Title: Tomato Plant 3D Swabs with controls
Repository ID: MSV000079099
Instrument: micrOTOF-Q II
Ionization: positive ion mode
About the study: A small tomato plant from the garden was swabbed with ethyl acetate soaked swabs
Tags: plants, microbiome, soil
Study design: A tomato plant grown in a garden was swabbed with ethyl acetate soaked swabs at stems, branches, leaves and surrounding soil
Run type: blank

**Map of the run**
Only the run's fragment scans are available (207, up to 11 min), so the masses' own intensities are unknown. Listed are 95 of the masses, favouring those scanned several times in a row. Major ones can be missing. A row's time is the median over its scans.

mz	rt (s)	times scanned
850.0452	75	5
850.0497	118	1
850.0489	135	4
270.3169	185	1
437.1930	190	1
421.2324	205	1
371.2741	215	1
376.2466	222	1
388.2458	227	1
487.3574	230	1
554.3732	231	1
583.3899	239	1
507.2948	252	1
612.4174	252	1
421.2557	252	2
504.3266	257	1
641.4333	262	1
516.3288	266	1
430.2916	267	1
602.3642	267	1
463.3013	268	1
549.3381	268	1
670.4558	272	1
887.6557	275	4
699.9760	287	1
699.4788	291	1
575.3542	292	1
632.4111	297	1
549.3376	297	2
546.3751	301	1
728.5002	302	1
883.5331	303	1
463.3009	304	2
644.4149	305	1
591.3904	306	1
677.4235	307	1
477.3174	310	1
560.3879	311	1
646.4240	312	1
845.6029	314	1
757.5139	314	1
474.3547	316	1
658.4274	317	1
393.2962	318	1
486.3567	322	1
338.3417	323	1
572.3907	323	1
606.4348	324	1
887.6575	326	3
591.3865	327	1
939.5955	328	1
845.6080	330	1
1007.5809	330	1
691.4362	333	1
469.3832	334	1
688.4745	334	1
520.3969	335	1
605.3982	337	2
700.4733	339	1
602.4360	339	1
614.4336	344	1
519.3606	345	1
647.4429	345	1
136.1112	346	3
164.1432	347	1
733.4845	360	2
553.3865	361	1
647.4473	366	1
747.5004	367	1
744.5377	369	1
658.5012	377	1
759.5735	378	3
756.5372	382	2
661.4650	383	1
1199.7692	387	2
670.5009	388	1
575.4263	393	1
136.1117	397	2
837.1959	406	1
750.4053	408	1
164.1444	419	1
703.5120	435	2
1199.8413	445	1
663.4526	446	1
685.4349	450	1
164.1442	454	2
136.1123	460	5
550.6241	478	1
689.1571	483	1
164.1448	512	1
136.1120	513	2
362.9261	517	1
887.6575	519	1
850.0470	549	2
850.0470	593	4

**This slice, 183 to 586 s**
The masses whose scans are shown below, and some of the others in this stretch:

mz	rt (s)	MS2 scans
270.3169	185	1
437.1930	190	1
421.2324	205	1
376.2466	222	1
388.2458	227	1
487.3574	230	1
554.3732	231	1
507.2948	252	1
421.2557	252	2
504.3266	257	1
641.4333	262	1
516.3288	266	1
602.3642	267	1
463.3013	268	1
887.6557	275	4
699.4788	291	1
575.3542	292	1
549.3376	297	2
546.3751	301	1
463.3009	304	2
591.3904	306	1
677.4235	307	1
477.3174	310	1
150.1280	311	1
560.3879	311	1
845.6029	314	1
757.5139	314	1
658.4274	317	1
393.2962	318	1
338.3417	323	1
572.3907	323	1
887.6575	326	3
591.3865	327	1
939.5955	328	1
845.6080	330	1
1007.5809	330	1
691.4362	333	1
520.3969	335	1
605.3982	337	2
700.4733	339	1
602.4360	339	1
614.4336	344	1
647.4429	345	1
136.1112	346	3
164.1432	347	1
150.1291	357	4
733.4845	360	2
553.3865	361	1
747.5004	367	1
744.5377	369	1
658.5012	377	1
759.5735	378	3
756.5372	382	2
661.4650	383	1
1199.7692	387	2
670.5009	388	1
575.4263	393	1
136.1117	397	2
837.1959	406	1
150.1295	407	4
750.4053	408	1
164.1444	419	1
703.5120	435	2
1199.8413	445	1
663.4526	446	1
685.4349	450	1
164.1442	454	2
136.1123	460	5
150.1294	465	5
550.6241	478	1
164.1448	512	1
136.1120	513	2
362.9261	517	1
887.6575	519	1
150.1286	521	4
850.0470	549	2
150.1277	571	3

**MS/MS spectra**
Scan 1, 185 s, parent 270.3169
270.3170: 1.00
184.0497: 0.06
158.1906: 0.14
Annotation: Composition C18H40N+; not identified further. (p = 0.92). Likely class: Organonitrogen compounds. A better scan would help confirm this.
Assigned peaks: 270.3170 = precursor; 158.1906 = C10H24N+
Possible structures for C18H40N [M]+ (probability): Dimethyldioctylammonium, CCCCCCCC[N+](C)(C)CCCCCCCC (0.38); something else (0.62)

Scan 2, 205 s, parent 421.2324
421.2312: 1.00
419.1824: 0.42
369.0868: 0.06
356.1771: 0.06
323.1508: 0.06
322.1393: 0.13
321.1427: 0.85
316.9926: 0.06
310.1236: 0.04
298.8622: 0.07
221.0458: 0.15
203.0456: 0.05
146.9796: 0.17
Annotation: Tentatively Tri(butoxyethyl)phosphate, CCCCOCCOP(=O)(OCCOCCCC)OCCOCCCC (C18H39O7P, [M+Na]+).

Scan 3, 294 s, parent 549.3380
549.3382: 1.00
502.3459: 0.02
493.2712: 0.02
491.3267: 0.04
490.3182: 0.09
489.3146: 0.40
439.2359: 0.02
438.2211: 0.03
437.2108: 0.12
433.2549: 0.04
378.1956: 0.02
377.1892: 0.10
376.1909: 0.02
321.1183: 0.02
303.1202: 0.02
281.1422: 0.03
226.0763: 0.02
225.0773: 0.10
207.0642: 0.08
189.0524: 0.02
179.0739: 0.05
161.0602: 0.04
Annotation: C29H50NaO8+; most likely C29H50O8 as [M+Na]+. No structure assigned.

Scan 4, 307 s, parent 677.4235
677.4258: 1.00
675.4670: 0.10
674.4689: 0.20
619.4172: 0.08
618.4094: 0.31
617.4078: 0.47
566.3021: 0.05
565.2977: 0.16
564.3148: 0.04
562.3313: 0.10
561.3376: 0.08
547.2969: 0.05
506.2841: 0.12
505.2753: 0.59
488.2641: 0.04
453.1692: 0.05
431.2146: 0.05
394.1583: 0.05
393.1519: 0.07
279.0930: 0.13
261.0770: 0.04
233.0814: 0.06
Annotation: Tentative composition C36H62NaO10+. (p = 0.66).
Assigned peaks: 677.4258 = precursor; 565.2977 = C28H46NaO10+; 561.3376 = C30H50NaO8+; 547.2969 = C28H44NaO9+; 505.2753 = C26H42NaO8+; 393.1519 = C18H26NaO8+

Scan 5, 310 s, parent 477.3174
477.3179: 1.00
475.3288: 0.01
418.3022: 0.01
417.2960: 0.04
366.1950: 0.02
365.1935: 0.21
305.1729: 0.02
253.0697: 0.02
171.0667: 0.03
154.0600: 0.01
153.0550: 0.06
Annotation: C26H46NaO6+; most likely C26H46O6 as [M+Na]+. No structure assigned. A better scan would help confirm this. (p = 0.79).
Assigned peaks: 477.3179 = precursor; 417.2960 = C24H42NaO4+; 365.1935 = C18H30NaO6+; 305.1729 = C16H26NaO4+; 171.0667 = C8H11O4+; 153.0550 = C8H9O3+

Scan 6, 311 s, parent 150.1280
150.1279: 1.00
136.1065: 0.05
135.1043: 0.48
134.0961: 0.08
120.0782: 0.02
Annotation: Tentative composition C10H16N+. (p = 0.90).
Assigned peaks: 150.1279 = precursor; 134.0961 = C9H12N+

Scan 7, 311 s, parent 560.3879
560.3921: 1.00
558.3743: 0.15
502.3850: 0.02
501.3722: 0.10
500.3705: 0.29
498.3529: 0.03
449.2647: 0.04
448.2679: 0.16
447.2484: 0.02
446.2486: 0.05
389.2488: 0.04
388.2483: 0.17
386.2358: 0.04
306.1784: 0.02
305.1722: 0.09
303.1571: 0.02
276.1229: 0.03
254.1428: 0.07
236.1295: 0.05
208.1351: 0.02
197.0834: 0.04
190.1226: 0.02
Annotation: C31H55NNaO6+; most likely C31H55NO6 as [M+Na]+. No structure assigned. (p = 0.83).
Assigned peaks: 560.3921 = precursor; 502.3850 = C29H53NNaO4+; 500.3705 = C29H51NNaO4+; 498.3529 = C29H49NNaO4+; 448.2679 = C23H39NNaO6+; 446.2486 = C23H37NNaO6+; 388.2483 = C21H35NNaO4+; 386.2358 = C21H33NNaO4+; 305.1722 = C16H26NaO4+; 254.1428 = C13H20NO4+; 208.1351 = C12H18NO2+; 197.0834 = C10H13O4+

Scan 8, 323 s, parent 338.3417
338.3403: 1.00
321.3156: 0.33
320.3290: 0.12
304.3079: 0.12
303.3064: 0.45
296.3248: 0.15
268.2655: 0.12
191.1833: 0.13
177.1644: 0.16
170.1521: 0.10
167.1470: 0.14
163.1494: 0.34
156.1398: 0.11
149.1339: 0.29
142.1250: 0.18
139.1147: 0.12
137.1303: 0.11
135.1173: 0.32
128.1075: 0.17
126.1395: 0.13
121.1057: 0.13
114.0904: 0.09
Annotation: Likely the lipid FA 22:1 amide (C22H43NO, [M+H]+). (p = 0.71).
Assigned peaks: 338.3403 = precursor; 321.3156 = C22H41O+; 320.3290 = C22H42N+; 303.3064 = C22H39+; 268.2655 = C17H34NO+; 177.1644 = C13H21+; 163.1494 = C12H19+; 156.1398 = C9H18NO+; 149.1339 = C11H17+; 142.1250 = C8H16NO+; 135.1173 = C10H15+; 128.1075 = C7H14NO+; 114.0904 = C6H12NO+

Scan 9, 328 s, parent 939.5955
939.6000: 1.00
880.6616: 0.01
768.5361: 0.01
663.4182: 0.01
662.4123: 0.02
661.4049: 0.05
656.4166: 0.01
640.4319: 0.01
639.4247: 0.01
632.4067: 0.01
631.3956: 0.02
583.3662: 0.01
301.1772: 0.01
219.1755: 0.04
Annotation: Tentatively CC(C)(C)c1cc(CCC(=O)OCC(CO)(COC(=O)CCc2cc(C(C)(C)C)c(O)c(C(C)(C)C)c2)COC(=O)CCc2cc(C(C)(C)C)c(O)c(C(C)(C)C)c2)cc(C(C)(C)C)c1O (C56H84O10, [M+Na]+). (p = 0.58).
Assigned peaks: 939.6000 = precursor; 301.1772 = C17H26NaO3+
Possible structures for C56H84O10 [M+Na]+ (probability): CC(C)(C)c1cc(CCC(=O)OCC(CO)(COC(=O)CCc2cc(C(C)(C)C)c(O)c(C(C)(C)C)c2)COC(=O)CCc2cc(C(C)(C)C)c(O)c(C(C)(C)C)c2)cc(C(C)(C)C)c1O (0.58); something else (0.42)

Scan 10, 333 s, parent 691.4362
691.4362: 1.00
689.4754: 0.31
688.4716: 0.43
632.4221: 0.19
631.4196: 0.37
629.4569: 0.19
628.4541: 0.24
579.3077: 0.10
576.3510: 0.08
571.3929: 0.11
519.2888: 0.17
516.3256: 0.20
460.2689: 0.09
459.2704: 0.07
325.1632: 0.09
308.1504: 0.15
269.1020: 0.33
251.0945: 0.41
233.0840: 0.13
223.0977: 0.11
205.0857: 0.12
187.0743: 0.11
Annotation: C37H64NaO10+; most likely C37H64O10 as [M+Na]+. No structure assigned. (p = 0.72).
Assigned peaks: 691.4362 = precursor; 631.4196 = C35H60NaO8+; 459.2704 = C25H40NaO6+; 251.0945 = C13H15O5+; 233.0840 = C13H13O4+

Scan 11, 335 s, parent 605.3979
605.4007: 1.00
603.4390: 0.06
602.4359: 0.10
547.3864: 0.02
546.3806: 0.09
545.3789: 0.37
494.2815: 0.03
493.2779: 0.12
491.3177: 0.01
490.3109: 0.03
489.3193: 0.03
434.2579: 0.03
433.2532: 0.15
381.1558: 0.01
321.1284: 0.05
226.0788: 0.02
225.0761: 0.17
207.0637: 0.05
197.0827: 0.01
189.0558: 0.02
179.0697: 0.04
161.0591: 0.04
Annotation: Tentative composition C33H58NaO8+. (p = 0.58).
Assigned peaks: 605.4007 = precursor; 545.3789 = C31H54NaO6+; 493.2779 = C25H42NaO8+; 489.3193 = C27H46NaO6+; 433.2532 = C23H38NaO6+; 207.0637 = C9H12NaO4+; 189.0558 = C11H9O3+

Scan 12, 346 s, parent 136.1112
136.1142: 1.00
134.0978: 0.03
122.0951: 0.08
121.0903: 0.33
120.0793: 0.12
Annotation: Composition C9H14N+; not identified further. (p = 0.92)

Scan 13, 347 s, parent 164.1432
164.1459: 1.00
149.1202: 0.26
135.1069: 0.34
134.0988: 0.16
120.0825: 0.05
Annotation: C11H18N+; most likely C11H17N as [M+H]+. No structure assigned. (p = 0.95).
Assigned peaks: 164.1459 = precursor; 134.0988 = C9H12N+; 120.0825 = C8H10N+
Possible structures (probability): ethyl-dimethyl-(4-methylphenyl)azanium, CC[N+](C)(C)c1ccc(C)cc1 as [M]+ (0.06); N-ethyl-N,2,6-trimethylaniline, CCN(C)c1c(C)cccc1C as [M+H]+ (0.06); 2-butan-2-yl-4,5-dimethylpyridine, CCC(C)c1cc(C)c(C)cn1 as [M+H]+ (0.04); something else (0.84)

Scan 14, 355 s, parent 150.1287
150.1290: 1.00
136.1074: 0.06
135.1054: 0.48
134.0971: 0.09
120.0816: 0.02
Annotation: Tentative composition C10H16N+. A better scan would help confirm this. (p = 0.76).
Assigned peaks: 150.1290 = precursor; 134.0971 = C9H12N+; 120.0816 = C8H10N+

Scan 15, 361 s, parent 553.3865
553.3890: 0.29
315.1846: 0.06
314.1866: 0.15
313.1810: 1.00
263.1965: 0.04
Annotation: Tentative composition C30H58NaO5S+. A better scan would help confirm this. (p = 0.62).
Possible structures for C30H58O5S [M+Na]+ (probability): Didodecyl 3,3'-sulphinylbispropionate, CCCCCCCCCCCCOC(=O)CC[S+]([O-])CCC(=O)OCCCCCCCCCCCC (0.20); something else (0.80)

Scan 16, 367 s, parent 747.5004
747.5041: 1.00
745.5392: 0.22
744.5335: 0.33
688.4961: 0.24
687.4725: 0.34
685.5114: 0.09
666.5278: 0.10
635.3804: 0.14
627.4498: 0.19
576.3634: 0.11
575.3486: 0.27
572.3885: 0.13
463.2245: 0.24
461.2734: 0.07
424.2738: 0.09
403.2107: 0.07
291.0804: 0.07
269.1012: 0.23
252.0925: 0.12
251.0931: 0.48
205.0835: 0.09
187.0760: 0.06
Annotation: Tentative composition C41H72NaO10+. (p = 0.63).
Assigned peaks: 747.5041 = precursor; 685.5114 = C40H70NaO7+; 635.3804 = C33H56NaO10+; 205.0835 = C10H14NaO3+

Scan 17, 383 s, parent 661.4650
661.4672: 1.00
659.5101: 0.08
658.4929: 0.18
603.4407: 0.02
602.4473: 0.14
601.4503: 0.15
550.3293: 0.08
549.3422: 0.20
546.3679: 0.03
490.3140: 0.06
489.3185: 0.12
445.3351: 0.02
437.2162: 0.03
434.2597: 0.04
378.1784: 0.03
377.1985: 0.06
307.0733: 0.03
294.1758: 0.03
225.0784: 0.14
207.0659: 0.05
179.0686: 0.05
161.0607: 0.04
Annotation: C37H66NaO8+; most likely C37H66O8 as [M+Na]+. No structure assigned. A better scan would help confirm this. (p = 0.78).
Assigned peaks: 661.4672 = precursor; 549.3422 = C29H50NaO8+; 489.3185 = C27H46NaO6+; 437.2162 = C21H34NaO8+; 377.1985 = C19H30NaO6+; 225.0784 = C11H13O5+; 179.0686 = C8H12NaO3+; 161.0607 = C10H9O2+

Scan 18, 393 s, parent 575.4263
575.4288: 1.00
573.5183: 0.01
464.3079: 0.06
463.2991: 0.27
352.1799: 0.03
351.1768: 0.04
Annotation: Tentative composition C33H60NaO6+. A better scan would help confirm this.

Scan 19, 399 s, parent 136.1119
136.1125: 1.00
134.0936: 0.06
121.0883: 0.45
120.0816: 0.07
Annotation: Composition C9H14N+; not identified further. (p = 0.92).
Assigned peaks: 136.1125 = precursor; 120.0816 = C8H10N+

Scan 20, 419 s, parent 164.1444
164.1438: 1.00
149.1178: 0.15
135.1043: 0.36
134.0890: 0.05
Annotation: C11H18N+; most likely C11H17N as [M+H]+. No structure assigned. (p = 0.81).
Possible structures for C11H17N [M+H]+ (probability): 2-(5-ethylcyclohexa-1,5-dien-1-yl)-N-methylethenamine, CCC1=CC(C=CNC)=CCC1 (0.18); 2,6-dipropylpyridine, CCCc1cccc(CCC)n1 (0.05); N,N-diethyl-3-methylaniline, CCN(CC)c1cccc(C)c1 (0.05); something else (0.72)

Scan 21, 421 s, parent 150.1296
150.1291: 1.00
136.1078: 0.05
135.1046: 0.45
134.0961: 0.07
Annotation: Tentative composition C10H16N+. (p = 0.90).
Assigned peaks: 150.1291 = precursor; 134.0961 = C9H12N+

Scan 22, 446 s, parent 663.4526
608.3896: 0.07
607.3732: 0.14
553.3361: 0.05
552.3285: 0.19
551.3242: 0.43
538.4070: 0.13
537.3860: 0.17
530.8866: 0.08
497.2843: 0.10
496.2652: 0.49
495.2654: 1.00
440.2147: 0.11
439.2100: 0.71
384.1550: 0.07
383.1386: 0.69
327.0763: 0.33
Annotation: Likely Tris(2,4-di-tert-butylphenyl)phosphate, CC(C)(C)c1ccc(OP(=O)(Oc2ccc(C(C)(C)C)cc2C(C)(C)C)Oc2ccc(C(C)(C)C)cc2C(C)(C)C)c(C(C)(C)C)c1 (C42H63O4P, [M+H]+). (p = 0.79). Likely class: Organic phosphoric acids and derivatives. A better scan would help confirm this.
Assigned peaks: 497.2843 = C30H42O4P+; 495.2654 = C30H40O4P+; 439.2100 = C26H32O4P+; 383.1386 = C22H24O4P+; 327.0763 = C18H16O4P+
Possible structures for C42H63O4P [M+H]+ (probability): Tris(2,4-di-tert-butylphenyl)phosphate, CC(C)(C)c1ccc(OP(=O)(Oc2ccc(C(C)(C)C)cc2C(C)(C)C)Oc2ccc(C(C)(C)C)cc2C(C)(C)C)c(C(C)(C)C)c1 (0.79); tris(3,5-ditert-butylphenyl) phosphate, CC(C)(C)c1cc(OP(=O)(Oc2cc(C(C)(C)C)cc(C(C)(C)C)c2)Oc2cc(C(C)(C)C)cc(C(C)(C)C)c2)cc(C(C)(C)C)c1 (0.03); something else (0.18)

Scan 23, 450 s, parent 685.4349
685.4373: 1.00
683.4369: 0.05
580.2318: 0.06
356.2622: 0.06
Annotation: Comes out with scan 22, and the two masses fit one molecule, C42H63O4P, as [M+H]+ there and [M+Na]+ here. So this ion is probably C42H63NaO4P+.

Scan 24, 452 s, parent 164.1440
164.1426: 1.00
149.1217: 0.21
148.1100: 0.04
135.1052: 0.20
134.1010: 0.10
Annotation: C11H18N+; most likely C11H17N as [M+H]+. No structure assigned. (p = 0.79)

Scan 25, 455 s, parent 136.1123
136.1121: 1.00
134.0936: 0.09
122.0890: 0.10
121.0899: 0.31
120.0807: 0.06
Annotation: Composition C9H14N+; not identified further. (p = 1.00). Likely class: Pyridines and derivatives.
Assigned peaks: 136.1121 = precursor; 120.0807 = C8H10N+

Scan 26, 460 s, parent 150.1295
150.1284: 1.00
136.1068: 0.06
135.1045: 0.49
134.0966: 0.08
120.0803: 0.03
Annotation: Tentative composition C10H16N+. (p = 0.90).
Assigned peaks: 150.1284 = precursor; 134.0966 = C9H12N+; 120.0803 = C8H10N+

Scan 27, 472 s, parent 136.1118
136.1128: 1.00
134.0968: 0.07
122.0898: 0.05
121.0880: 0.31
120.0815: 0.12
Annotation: Composition C9H14N+; not identified further. (p = 1.00). Likely class: Pyridines and derivatives.
Assigned peaks: 136.1128 = precursor; 120.0815 = C8H10N+

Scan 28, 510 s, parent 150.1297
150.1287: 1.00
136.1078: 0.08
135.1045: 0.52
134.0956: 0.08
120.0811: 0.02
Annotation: Tentative composition C10H16N+. (p = 0.90).
Assigned peaks: 150.1287 = precursor; 134.0956 = C9H12N+

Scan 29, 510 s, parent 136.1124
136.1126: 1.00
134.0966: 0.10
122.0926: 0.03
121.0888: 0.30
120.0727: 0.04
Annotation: Composition C9H14N+; not identified further. (p = 1.00) Likely class: Pyridines and derivatives.

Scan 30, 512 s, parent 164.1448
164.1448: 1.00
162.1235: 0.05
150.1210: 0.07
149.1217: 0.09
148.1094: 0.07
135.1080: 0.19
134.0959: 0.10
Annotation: Tentative composition C11H18N+. A better scan would help confirm this.

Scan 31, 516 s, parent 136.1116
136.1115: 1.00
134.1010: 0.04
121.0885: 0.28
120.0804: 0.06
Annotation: Composition C9H14N+; not identified further. (p = 1.00).
Assigned peaks: 136.1115 = precursor; 120.0804 = C8H10N+

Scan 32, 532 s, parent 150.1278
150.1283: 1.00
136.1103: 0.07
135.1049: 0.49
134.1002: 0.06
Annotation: Composition C10H16N+; not identified further. (p = 0.98)

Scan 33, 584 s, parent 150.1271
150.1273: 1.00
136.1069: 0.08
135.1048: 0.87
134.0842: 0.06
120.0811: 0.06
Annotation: Composition C10H16N+; not identified further. (p = 0.90).
Assigned peaks: 150.1273 = precursor; 120.0811 = C8H10N+

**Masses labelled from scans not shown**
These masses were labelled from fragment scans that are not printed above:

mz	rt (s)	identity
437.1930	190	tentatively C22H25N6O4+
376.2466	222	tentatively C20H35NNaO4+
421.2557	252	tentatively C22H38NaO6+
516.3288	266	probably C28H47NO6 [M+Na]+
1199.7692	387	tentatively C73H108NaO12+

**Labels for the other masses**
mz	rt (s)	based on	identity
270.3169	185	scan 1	probably C18H40N+
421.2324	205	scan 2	tentatively Tri(butoxyethyl)phosphate, C18H39O7P [M+Na]+, usually a lab contaminant
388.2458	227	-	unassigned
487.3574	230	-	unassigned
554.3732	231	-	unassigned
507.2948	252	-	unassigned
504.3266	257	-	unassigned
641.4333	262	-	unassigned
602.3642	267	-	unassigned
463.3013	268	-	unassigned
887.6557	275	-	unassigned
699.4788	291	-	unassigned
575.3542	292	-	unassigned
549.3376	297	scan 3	probably C29H50O8 [M+Na]+
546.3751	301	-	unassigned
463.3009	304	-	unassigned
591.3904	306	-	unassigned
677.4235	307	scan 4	tentatively C36H62NaO10+
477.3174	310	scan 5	probably C26H46O6 [M+Na]+
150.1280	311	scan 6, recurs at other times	tentatively C10H16N+ (perhaps background, or a peak's tail)
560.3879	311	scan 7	probably C31H55NO6 [M+Na]+
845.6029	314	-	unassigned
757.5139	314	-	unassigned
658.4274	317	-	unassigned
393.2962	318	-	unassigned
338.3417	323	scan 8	likely FA 22:1 amide, C22H43NO [M+H]+, usually a lab contaminant
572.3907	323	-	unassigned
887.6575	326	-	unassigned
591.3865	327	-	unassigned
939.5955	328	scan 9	tentatively CC(C)(C)c1cc(CCC(=O)OCC(CO)(COC(=O)CCc2cc(C(C)(C)C)c(O)c(C(C)(C)C)c2)COC(=O)CCc2cc(C(C)(C)C)c(O)c(C(C)(C)C)c2)cc(C(C)(C)C)c1O, C56H84O10 [M+Na]+, usually a lab contaminant
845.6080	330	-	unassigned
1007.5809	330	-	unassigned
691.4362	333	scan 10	probably C37H64O10 [M+Na]+
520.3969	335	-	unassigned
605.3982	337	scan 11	tentatively C33H58NaO8+
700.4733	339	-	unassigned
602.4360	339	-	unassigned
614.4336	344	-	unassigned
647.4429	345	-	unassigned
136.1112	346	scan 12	C9H14N+
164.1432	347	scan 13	probably C11H17N [M+H]+
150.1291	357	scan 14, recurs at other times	tentatively C10H16N+ (perhaps background, or a peak's tail)
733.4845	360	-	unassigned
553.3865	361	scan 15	tentatively C30H58NaO5S+
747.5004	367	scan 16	tentatively C41H72NaO10+
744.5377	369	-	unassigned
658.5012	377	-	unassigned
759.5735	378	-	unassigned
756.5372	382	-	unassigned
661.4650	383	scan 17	probably C37H66O8 [M+Na]+
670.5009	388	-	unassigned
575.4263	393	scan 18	tentatively C33H60NaO6+
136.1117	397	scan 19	C9H14N+
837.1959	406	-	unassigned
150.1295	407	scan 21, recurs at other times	tentatively C10H16N+ (perhaps background, or a peak's tail)
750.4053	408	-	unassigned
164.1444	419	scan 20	probably C11H17N [M+H]+
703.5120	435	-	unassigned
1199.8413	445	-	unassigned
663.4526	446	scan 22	likely Tris(2,4-di-tert-butylphenyl)phosphate, C42H63O4P [M+H]+, usually a lab contaminant
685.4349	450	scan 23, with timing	probably [M+Na]+ of the molecule that gives 663.4526 (likely Tris(2,4-di-tert-butylphenyl)phosphate), usually a lab contaminant
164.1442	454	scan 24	probably C11H17N [M+H]+
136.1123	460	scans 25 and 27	C9H14N+
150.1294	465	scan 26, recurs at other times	tentatively C10H16N+ (perhaps background, or a peak's tail)
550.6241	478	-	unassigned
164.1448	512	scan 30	tentatively C11H18N+
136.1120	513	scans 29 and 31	C9H14N+
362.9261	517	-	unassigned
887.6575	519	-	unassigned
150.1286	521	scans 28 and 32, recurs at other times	tentatively C10H16N+ (perhaps background, or a peak's tail)
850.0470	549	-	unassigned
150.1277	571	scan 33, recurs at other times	C10H16N+ (perhaps background, or a peak's tail)

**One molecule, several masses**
- At 446 s, 2 masses probably come from one molecule, likely Tris(2,4-di-tert-butylphenyl)phosphate (C42H63O4P), usually a lab contaminant: 663.4526 [M+H]+ and 685.4349 [M+Na]+.